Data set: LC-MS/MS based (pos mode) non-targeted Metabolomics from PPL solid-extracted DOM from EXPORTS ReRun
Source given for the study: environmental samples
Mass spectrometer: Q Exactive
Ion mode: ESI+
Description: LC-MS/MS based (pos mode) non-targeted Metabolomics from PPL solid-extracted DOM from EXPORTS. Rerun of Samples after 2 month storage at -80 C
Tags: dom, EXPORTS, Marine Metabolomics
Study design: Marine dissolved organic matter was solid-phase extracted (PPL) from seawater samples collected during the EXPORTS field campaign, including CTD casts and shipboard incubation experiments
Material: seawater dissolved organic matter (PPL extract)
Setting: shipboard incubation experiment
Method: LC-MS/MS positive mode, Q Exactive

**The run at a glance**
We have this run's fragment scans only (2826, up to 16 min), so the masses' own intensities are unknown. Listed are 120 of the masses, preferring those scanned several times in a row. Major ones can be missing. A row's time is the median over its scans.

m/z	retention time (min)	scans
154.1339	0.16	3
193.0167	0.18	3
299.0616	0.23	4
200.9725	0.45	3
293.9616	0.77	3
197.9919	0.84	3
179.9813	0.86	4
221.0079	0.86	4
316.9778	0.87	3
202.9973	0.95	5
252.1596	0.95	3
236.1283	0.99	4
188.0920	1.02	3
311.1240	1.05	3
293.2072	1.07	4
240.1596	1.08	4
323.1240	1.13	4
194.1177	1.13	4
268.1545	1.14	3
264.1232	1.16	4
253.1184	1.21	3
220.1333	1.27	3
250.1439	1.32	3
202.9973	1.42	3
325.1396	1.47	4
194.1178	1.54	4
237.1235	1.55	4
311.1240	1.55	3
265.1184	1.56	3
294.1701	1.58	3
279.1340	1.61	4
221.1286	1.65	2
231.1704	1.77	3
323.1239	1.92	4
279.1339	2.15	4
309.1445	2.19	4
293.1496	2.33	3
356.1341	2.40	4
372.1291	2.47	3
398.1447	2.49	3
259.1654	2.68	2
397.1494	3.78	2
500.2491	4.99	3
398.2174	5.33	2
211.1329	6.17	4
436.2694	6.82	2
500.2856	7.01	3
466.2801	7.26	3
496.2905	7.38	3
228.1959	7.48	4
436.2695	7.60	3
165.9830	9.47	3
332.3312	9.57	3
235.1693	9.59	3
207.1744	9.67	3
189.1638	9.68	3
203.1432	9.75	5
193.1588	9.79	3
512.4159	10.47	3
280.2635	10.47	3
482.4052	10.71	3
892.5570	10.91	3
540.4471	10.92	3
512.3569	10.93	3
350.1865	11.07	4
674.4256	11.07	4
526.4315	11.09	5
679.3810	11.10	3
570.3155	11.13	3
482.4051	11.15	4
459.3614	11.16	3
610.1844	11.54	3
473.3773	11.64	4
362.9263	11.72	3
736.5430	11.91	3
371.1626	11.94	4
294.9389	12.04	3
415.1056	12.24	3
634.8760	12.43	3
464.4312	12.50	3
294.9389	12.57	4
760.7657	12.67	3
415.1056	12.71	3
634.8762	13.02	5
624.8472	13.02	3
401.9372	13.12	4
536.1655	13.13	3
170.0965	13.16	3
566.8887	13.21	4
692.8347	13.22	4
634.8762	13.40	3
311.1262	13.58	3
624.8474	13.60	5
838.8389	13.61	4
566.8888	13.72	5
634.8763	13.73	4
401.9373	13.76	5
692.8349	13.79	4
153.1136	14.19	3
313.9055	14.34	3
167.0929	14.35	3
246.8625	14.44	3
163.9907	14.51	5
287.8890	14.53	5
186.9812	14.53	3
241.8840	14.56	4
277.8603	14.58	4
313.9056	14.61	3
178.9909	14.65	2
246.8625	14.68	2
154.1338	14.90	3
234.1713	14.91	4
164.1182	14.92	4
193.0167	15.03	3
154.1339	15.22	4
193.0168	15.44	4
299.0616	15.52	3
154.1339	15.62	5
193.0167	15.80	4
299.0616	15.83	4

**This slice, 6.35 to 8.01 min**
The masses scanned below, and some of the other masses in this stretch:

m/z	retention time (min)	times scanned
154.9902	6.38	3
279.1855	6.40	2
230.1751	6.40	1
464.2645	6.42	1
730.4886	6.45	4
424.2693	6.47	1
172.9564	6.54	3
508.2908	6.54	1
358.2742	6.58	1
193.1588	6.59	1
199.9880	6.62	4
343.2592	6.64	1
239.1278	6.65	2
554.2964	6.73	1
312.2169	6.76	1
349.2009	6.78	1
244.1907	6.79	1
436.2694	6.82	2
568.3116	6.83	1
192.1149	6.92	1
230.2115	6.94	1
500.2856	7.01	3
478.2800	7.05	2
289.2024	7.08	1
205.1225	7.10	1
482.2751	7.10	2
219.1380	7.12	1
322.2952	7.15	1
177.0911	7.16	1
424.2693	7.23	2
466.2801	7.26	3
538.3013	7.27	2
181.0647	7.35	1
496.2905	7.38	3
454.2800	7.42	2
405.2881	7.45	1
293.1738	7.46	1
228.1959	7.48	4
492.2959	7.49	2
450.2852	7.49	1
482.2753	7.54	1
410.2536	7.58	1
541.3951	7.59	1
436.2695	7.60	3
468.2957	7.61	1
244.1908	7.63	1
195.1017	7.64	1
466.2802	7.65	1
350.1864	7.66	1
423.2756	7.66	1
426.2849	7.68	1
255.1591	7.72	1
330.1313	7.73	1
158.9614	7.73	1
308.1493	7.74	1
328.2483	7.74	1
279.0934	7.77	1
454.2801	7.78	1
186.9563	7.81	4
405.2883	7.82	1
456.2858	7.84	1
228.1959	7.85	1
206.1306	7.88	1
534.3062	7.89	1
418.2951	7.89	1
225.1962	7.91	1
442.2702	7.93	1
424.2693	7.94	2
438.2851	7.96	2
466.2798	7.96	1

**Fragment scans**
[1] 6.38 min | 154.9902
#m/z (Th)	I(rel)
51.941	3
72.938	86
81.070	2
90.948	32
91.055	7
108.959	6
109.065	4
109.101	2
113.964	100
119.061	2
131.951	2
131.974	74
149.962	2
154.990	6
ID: Likely inorganic or metal-containing ion.

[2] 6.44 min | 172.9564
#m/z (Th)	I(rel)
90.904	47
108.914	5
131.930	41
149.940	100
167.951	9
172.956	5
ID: Likely inorganic or metal-containing ion.

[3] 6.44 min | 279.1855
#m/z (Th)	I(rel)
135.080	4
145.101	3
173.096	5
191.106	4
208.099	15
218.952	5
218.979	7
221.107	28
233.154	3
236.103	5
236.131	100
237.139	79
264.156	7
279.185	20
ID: Ion C19H23N2+, likely [M+H]+ of C19H22N2; structure open.
Chance of each structure for C19H22N2 [M+H]+: CCN(c1ccc(-c2cc3ccccc3[nH]2)cc1)C(C)C (in silico), p=10%; something else, p=90%
Assigned peaks: 279.185: C19H23N2+ precursor; 237.139: C16H17N2+ (loss of C3H6); 236.131: C16H16N2+•; 221.107: C15H13N2+ (loss of C4H10); 208.099: C14H12N2+•

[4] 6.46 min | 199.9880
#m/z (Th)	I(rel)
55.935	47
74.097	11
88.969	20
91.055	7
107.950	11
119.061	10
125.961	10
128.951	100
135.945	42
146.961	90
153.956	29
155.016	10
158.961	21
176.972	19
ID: Likely inorganic or metal-containing ion.

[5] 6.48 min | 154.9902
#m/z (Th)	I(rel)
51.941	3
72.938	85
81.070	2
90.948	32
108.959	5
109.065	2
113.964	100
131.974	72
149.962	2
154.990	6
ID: Likely inorganic or metal-containing ion.

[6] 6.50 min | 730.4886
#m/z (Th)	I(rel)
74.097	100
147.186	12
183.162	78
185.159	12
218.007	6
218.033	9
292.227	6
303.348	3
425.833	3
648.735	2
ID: Small ions: 74.097 C4H12N+. Candidate ion formulas, none certain: C42H68NO9+, score 0.47.

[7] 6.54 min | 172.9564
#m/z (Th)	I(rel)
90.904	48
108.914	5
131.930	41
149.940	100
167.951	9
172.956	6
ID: Likely inorganic or metal-containing ion.

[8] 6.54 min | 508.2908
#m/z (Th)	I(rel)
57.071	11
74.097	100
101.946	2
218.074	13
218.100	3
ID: Ion C27H42NO8+, likely [M+H]+ of C27H41NO8; structure open.
Chance of each structure for C27H41NO8 [M+H]+: CCCCCC(=O)OC(Cc1ccc(OC(=O)C(C)C)c(OC(=O)C(C)C)c1)(NC(C)CC)C(=O)O, p=10%; CCCC(=O)OC(Cc1ccc(OC(=O)C(C)CC)c(OC(=O)C(C)CC)c1)(NC(C)CC)C(=O)O, p=5%; CCC(C)NC(Cc1ccc(OC(=O)C(C)C)c(OC(=O)C(C)C)c1)(OC(=O)CC(C)(C)C)C(=O)O, p=5%; CCCC(=O)OC(Cc1ccc(OC(=O)CC(C)C)c(OC(=O)CC(C)C)c1)(NC(C)CC)C(=O)O, p=3%; CCC(C)NC(Cc1ccc(OC(=O)C(C)C)c(OC(=O)C(C)C)c1)(OC(=O)C(C)C(C)C)C(=O)O, p=3%; something else, p=74%
Assigned peaks: 218.074: C16H10O+•; 74.097: C4H12N+; 57.071: C4H9+

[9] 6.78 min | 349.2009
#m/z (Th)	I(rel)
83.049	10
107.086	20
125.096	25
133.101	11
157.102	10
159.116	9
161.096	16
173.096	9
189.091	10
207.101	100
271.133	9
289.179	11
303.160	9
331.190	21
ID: The ion is C20H29O5+.
Assigned peaks: 303.160: C18H23O4+ (loss of C2H6O); 271.133: C17H19O3+; 207.101: C12H15O3+ (loss of C8H14O2); 189.091: C12H13O2+ (loss of C8H16O3); 173.096: C12H13O+ (loss of C8H16O4); 161.096: C11H13O+ (loss of C9H16O4); 157.102: C12H13+ (loss of C8H16O5); 133.101: C10H13+; 125.096: C8H13O+; 107.086: C8H11+; 83.049: C5H7O+

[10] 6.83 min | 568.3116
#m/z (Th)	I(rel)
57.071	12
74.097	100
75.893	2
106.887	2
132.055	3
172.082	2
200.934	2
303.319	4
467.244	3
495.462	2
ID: Small ions: 74.097 C4H12N+. Candidate ion formulas, none certain: C29H46NO10+, score 0.43.

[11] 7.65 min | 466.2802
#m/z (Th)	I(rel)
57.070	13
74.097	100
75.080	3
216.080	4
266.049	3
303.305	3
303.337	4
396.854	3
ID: Candidate ion formulas, none certain: C25H40NO7+, score 0.58. Under C25H40NO7+: assigned ions: 74.097 C4H12N+, 57.070 C4H9+.

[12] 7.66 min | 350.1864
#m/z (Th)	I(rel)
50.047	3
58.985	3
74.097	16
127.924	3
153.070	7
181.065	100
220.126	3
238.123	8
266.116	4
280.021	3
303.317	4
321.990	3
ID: Ion formula probably C21H24N3O2+.
Assigned peaks: 238.123: C16H16NO+ (loss of C5H8N2O); 181.065: C13H9O+ (loss of C8H15N3O); 153.070: C12H9+ (loss of C9H15N3O2); 74.097: C4H12N+

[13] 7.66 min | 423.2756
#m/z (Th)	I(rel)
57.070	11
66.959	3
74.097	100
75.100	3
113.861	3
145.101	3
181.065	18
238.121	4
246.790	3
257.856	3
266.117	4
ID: Candidate ion formulas, none certain: C25H35N4O2+, score 0.64. If right, neutral C25H34N4O2, [M+H]+. Under C25H35N4O2+: fragments: 181.065 C13H9O+, 74.097 C4H12N+, 57.070 C4H9+.

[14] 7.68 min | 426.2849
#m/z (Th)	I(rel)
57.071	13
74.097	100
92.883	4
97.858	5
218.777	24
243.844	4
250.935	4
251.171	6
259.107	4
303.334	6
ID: Ion formula probably C23H40NO6+. A better scan would help confirm this.
Assigned peaks: 74.097: C4H12N+; 57.071: C4H9+

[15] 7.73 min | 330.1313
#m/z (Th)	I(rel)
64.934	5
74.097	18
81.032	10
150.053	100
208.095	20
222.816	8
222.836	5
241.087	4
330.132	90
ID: Ion formula probably C16H21NNaO5+.
Assigned peaks: 330.132: C16H21NNaO5+ precursor; 241.087: C15H13O3+; 208.095: C9H15NNaO3+ (loss of C7H6O2); 150.053: C6H9NNaO2+ (loss of C10H12O3); 81.032: C3H6NaO+; 74.097: C4H12N+

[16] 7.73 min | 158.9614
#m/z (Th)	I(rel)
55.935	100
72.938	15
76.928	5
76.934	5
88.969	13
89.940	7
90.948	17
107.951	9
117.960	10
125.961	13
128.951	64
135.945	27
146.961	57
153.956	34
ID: Likely salt cluster ion.

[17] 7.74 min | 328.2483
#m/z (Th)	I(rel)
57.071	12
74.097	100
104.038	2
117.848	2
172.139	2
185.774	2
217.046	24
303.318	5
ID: Ion formula probably C18H34NO4+.
Assigned peaks: 74.097: C4H12N+; 57.071: C4H9+

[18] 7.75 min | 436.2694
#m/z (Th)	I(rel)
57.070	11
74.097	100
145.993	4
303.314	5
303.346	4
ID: Ion formula probably C24H38NO6+. A better scan would help confirm this.
Assigned peaks: 74.097: C4H12N+; 57.070: C4H9+

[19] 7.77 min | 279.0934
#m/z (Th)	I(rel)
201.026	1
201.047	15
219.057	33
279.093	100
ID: [M+H]+ of C18H15OP: Triphenylphosphine oxide, O=P(c1ccccc1)(c1ccccc1)c1ccccc1.

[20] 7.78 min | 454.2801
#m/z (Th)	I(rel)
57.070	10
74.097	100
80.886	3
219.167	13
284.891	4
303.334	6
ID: Ion formula probably C24H40NO7+. This ion alone may not settle the call.
Assigned peaks: 74.097: C4H12N+; 57.070: C4H9+

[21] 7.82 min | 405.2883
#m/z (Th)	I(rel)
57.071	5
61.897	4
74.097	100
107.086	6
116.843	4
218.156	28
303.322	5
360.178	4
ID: Small ions: 107.086 C8H11+, 74.097 C4H12N+.

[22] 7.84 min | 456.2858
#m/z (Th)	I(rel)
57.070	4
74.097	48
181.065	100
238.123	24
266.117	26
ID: Candidate ion formulas, none certain: C26H38N3O4+, score 0.78. If right, neutral C26H37N3O4, [M+H]+. Under C26H38N3O4+: peaks explained: 238.123 C16H16NO+, 181.065 C13H9O+, 74.097 C4H12N+, 57.070 C4H9+.

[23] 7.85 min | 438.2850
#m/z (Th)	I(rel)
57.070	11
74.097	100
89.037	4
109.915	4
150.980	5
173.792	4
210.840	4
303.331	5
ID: Ion formula probably C24H40NO6+. A better scan would help confirm this.
Assigned peaks: 74.097: C4H12N+; 57.070: C4H9+

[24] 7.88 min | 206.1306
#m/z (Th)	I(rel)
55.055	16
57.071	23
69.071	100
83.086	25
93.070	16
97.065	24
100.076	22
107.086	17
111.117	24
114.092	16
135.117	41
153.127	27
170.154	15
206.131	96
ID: Mass differences fit HCl to 170.154. Small ions: 153.127 C10H17O+, 135.117 C10H15+, 114.092 C6H12NO+, 111.117 C8H15+, 107.086 C8H11+, 100.076 C5H10NO+, 97.065 C6H9O+, 93.070 C7H9+, 83.086 C6H11+, 69.071 C5H9+.

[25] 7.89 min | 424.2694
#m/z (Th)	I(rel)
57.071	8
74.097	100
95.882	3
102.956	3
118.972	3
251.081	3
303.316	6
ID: Ion formula probably C23H38NO6+. A better scan would help confirm this.
Assigned peaks: 74.097: C4H12N+; 57.071: C4H9+

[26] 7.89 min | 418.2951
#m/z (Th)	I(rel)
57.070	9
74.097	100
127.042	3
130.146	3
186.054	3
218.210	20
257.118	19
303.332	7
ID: Small ions: 74.097 C4H12N+, 57.070 C4H9+.

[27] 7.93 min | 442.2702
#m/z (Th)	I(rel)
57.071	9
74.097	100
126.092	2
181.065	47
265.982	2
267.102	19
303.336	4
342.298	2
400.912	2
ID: Candidate ion formulas, none certain: C25H36N3O4+, score 0.86. If right, neutral C25H35N3O4, [M+H]+. Under C25H36N3O4+: peaks explained: 267.102 C17H15O3+, 181.065 C13H9O+, 74.097 C4H12N+, 57.071 C4H9+.

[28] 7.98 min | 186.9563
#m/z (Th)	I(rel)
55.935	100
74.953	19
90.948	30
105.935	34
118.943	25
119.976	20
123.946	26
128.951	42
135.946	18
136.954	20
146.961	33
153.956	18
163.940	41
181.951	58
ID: Likely inorganic or metal-containing ion.

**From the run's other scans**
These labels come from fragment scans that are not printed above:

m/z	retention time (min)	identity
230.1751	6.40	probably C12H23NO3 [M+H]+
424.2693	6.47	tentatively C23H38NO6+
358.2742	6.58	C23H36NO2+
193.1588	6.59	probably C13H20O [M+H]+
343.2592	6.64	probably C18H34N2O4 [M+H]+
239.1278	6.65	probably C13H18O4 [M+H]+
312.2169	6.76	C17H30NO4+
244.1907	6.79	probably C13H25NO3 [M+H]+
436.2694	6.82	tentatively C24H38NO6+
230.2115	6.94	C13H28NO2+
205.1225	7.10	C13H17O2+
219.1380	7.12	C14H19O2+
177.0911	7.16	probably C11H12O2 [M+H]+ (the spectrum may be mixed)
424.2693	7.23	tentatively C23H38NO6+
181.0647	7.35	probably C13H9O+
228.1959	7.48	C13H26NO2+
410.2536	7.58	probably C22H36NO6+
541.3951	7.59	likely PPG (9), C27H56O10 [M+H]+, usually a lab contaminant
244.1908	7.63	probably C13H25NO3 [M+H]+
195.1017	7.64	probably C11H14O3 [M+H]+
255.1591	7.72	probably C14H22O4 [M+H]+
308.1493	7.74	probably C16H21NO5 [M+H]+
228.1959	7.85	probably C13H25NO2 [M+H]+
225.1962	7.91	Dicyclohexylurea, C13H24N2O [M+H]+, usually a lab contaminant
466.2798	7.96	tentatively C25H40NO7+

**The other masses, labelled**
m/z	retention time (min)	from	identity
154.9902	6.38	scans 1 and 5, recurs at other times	probably an inorganic or metal-containing ion (perhaps background, or a peak's tail)
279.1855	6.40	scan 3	probably C19H22N2 [M+H]+
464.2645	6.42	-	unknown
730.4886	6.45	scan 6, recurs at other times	unknown (perhaps background, or a peak's tail)
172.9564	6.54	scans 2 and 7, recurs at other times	probably an inorganic or metal-containing ion (perhaps background, or a peak's tail)
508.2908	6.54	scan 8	probably C27H41NO8 [M+H]+
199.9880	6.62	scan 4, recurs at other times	probably an inorganic or metal-containing ion (perhaps background, or a peak's tail)
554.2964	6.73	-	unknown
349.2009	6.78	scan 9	C20H29O5+
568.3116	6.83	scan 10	unknown
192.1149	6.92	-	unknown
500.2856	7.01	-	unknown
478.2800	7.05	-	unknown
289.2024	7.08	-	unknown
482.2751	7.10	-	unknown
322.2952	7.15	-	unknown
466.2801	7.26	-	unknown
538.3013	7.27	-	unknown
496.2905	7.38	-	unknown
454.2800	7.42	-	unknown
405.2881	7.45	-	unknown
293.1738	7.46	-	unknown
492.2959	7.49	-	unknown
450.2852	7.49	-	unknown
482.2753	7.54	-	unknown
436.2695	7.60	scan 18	tentatively C24H38NO6+
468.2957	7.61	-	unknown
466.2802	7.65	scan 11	unknown
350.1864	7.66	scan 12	tentatively C21H24N3O2+
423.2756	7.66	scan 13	unknown
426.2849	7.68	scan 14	tentatively C23H40NO6+
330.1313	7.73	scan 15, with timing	probably [M+Na]+ of the molecule that gives 308.1493 (C16H21NO5)
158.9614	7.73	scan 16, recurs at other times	probably a salt cluster ion (perhaps background, or a peak's tail)
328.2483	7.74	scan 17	tentatively C18H34NO4+
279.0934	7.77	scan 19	likely Triphenylphosphine oxide, C18H15OP [M+H]+, usually a lab contaminant
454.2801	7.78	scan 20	tentatively C24H40NO7+
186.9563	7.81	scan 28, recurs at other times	probably an inorganic or metal-containing ion (perhaps background, or a peak's tail)
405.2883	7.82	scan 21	unknown
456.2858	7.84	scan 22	unknown
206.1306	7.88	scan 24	unknown
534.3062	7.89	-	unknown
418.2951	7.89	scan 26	unknown
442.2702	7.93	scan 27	unknown
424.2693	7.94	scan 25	tentatively C23H38NO6+
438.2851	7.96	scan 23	tentatively C24H40NO6+

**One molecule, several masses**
- At 7.74 min, 2 masses probably come from one molecule, C16H21NO5: 308.1493 [M+H]+ and 330.1313 [M+Na]+.